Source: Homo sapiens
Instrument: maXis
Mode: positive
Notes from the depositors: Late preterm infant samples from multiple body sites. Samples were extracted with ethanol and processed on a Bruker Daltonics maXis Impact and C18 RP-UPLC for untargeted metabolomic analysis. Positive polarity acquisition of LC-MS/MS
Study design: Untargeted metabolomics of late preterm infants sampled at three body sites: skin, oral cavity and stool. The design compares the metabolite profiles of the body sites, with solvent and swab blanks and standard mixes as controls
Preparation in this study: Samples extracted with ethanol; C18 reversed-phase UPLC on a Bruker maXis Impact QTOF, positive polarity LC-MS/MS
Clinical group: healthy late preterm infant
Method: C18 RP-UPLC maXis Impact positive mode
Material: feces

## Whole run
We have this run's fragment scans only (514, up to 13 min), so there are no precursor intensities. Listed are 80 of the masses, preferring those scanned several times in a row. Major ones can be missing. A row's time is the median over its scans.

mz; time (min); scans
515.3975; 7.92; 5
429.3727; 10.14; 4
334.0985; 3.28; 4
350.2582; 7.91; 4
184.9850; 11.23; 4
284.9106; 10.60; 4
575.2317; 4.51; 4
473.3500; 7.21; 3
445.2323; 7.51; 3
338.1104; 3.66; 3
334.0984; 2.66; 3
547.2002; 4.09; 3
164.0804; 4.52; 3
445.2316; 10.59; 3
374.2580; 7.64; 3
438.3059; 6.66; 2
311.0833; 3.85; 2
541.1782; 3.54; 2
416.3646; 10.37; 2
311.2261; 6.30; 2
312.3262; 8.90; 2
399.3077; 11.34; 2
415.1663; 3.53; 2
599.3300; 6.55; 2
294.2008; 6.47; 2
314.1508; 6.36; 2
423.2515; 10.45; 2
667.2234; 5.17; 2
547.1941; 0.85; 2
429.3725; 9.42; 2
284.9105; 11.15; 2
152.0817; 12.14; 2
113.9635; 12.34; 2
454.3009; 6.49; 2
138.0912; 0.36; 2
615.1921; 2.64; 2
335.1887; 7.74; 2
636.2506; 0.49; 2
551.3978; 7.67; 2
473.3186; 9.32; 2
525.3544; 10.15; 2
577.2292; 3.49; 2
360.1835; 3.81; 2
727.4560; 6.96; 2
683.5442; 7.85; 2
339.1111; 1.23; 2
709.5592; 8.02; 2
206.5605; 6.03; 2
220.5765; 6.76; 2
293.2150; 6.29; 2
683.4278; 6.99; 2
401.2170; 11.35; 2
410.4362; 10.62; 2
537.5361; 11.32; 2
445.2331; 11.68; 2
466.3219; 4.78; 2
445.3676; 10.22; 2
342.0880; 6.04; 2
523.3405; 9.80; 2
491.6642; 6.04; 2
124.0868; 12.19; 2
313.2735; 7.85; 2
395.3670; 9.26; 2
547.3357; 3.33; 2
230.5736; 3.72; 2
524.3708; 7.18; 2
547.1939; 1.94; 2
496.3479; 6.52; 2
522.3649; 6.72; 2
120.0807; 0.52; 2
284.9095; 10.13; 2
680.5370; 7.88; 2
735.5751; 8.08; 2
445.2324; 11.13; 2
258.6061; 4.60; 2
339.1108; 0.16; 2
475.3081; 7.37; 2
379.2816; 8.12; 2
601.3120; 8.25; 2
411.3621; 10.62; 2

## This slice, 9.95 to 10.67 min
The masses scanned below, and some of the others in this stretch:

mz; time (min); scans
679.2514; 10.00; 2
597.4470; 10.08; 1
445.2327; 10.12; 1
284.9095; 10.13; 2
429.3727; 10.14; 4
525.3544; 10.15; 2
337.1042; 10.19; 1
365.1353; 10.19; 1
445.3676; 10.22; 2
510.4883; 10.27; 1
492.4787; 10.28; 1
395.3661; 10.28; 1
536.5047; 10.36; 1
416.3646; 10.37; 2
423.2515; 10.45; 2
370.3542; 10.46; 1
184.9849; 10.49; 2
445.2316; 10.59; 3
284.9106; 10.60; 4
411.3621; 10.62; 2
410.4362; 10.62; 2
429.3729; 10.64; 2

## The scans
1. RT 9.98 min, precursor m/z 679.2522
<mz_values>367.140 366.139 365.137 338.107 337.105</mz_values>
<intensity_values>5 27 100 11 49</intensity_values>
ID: Tentative formulas, best first: C40H39O10+, score 0.14.

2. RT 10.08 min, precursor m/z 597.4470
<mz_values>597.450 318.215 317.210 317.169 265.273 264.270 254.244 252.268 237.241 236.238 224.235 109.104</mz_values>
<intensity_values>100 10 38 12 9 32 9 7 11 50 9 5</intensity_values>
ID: Tentative formulas, best first: C33H61N2O7+, score 0.14.

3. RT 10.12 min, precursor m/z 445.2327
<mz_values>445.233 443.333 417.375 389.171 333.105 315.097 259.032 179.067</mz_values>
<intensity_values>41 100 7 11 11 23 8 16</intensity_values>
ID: Best ion formula, uncertain: C20H39NaO7P+.

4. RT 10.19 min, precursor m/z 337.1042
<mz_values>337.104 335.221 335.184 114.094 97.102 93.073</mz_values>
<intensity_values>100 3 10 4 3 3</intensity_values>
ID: Best ion formula, uncertain: C18H18NaO5+. This scan alone may not settle the call.

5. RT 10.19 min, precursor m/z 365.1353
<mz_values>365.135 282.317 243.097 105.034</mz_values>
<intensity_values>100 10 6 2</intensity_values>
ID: Best ion formula, uncertain: C20H22NaO5+. This scan alone may not settle the call.

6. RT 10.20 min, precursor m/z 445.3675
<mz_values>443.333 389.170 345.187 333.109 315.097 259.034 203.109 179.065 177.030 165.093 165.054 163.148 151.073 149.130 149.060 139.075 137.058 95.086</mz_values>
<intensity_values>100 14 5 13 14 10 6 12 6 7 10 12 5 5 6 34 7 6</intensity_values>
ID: Ion formula C29H49O3+; adduct and structure open. This scan alone may not settle the call. Much of the strong signal is not assigned to this ion.

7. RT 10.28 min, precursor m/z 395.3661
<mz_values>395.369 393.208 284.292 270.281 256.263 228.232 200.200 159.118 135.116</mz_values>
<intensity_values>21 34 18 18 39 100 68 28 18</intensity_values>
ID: Best ion formula, uncertain: C29H47+. This scan alone may not settle the call. Much of the strong signal is not assigned to this ion.

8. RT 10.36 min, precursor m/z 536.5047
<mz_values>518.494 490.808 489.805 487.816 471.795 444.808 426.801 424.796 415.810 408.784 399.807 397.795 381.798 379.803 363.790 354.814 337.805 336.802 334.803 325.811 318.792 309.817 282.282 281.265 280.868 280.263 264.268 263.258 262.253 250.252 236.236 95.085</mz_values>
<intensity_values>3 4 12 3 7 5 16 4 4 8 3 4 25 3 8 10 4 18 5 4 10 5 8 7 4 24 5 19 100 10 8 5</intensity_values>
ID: C34H66NO3+; most likely C34H65NO3 as [M+H]+. No structure assigned.
Assigned peaks: 95.085: C7H11+; 236.236: C16H30N+; 250.252: C17H32N+; 262.253: C18H32N+; 264.268: C18H34N+; 280.263: C18H34NO+

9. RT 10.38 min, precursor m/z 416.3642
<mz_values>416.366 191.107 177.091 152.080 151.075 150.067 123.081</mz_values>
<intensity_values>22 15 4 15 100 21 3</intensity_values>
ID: Tentative formulas, best first: C26H46N3O+, score 0.20.

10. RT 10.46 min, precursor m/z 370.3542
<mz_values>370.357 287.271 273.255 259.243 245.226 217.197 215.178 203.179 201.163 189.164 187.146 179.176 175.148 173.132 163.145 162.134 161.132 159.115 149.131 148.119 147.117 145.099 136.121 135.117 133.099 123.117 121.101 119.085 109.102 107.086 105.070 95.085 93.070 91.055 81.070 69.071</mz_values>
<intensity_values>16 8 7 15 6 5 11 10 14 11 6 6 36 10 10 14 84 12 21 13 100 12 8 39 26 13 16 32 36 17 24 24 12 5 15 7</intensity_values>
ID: Best ion formula, uncertain: C27H45+. The selected precursor is its M+1 isotope peak.

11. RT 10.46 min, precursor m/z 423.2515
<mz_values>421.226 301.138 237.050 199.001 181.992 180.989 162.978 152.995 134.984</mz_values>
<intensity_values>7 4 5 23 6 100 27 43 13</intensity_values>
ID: C20H40O7P+; most likely C20H39O7P as [M+H]+. No structure assigned. This scan alone may not settle the call.
Assigned peaks: 134.984: C3H4O4P+; 152.995: C3H6O5P+; 162.978: C4H4O5P+; 180.989: C4H6O6P+; 199.001: C4H8O7P+
Ranked candidates for C20H39O7P [M+H]+: dibutyl 2-dibutoxyphosphorylbutanedioate, CCCCOC(=O)CC(C(=O)OCCCC)P(=O)(OCCCC)OCCCC: 30%; (1,4-dioctoxy-1,4-dioxobutan-2-yl)phosphonic acid, CCCCCCCCOC(=O)CC(C(=O)OCCCCCCCC)P(=O)(O)O: 11%; none of these: 59%

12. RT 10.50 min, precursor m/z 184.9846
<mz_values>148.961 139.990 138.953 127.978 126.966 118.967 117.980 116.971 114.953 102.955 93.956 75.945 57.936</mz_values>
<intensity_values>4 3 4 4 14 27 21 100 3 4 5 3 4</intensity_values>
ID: Likely inorganic or metal-containing ion.

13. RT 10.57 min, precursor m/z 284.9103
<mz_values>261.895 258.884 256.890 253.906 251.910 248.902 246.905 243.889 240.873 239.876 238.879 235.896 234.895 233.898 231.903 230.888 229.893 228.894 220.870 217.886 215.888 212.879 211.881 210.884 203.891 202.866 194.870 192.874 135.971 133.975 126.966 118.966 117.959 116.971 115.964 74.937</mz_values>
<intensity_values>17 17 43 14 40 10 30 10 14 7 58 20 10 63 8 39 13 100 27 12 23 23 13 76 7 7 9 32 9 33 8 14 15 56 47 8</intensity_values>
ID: Likely inorganic or metal-containing ion.

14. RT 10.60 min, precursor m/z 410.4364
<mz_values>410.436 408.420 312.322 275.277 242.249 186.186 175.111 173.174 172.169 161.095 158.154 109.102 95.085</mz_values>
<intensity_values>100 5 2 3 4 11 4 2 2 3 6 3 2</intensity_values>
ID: Ion formula C27H56NO+; adduct and structure open. This scan alone may not settle the call.
Assigned peaks: 95.085: C7H11+; 109.102: C8H13+; 158.154: C9H20NO+; 172.169: C10H22NO+; 186.186: C11H24NO+; 242.249: C15H32NO+; 410.436: precursor
Ranked candidates for C27H55NO [M+H]+: N-octadecylnonanamide, CCCCCCCCCCCCCCCCCCNC(=O)CCCCCCCC: 13%; 2-heptyl-3-methylnonadecanamide, CCCCCCCCCCCCCCCCC(C)C(CCCCCCC)C(N)=O: 7%; 3-ethyl-N-octadecylheptanamide, CCCCCCCCCCCCCCCCCCNC(=O)CC(CC)CCCC: 3%; none of these: 77%

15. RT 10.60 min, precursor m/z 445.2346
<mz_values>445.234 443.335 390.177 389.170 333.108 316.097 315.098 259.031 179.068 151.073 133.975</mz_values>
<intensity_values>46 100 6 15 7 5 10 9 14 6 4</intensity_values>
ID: Best ion formula, uncertain: C20H39NaO7P+. Much of the strong signal is not assigned to this ion.

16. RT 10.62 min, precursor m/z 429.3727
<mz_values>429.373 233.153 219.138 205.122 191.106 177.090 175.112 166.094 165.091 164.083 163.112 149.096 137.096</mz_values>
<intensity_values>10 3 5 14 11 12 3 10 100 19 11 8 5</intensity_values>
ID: C29H49O2+; most likely C29H48O2 as [M+H]+. No structure assigned. Class: Prenol lipids.
Assigned peaks: 137.096: C9H13O+; 149.096: C10H13O+; 163.112: C11H15O+; 165.091: C10H13O2+; 177.090: C11H13O2+; 191.106: C12H15O2+; 205.122: C13H17O2+; 219.138: C14H19O2+; 429.373: precursor

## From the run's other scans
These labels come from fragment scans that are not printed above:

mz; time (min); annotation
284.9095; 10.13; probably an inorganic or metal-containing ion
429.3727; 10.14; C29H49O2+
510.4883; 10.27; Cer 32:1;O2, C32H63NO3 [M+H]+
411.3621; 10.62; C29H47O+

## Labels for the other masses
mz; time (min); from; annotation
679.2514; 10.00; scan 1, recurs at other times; unknown (perhaps background, or a peak's tail)
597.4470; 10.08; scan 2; unknown
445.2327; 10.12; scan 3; tentatively C20H39NaO7P+
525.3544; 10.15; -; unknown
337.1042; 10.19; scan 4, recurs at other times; tentatively C18H18NaO5+ (perhaps background, or a peak's tail)
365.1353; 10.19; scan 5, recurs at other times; tentatively C20H22NaO5+ (perhaps background, or a peak's tail)
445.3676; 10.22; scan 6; probably C29H49O3+ (the spectrum may be mixed)
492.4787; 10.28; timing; probably [M+H-H2O]+ of the molecule that gives 510.4883 (Cer 32:1;O2)
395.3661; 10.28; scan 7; tentatively C29H47+ (the spectrum may be mixed)
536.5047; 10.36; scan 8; probably C34H65NO3 [M+H]+
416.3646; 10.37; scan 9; unknown
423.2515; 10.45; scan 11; probably C20H39O7P [M+H]+
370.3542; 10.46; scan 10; perhaps an isotope peak of C27H45+
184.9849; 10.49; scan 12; probably an inorganic or metal-containing ion
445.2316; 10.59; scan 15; tentatively C20H39NaO7P+ (the spectrum may be mixed)
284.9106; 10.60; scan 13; probably an inorganic or metal-containing ion
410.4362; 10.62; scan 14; probably C27H56NO+
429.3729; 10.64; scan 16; probably C29H48O2 [M+H]+

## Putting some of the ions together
- At 10.27 min, 2 masses probably come from one molecule, Cer 32:1;O2 (C32H63NO3): 510.4883 [M+H]+ and 492.4787 [M+H-H2O]+.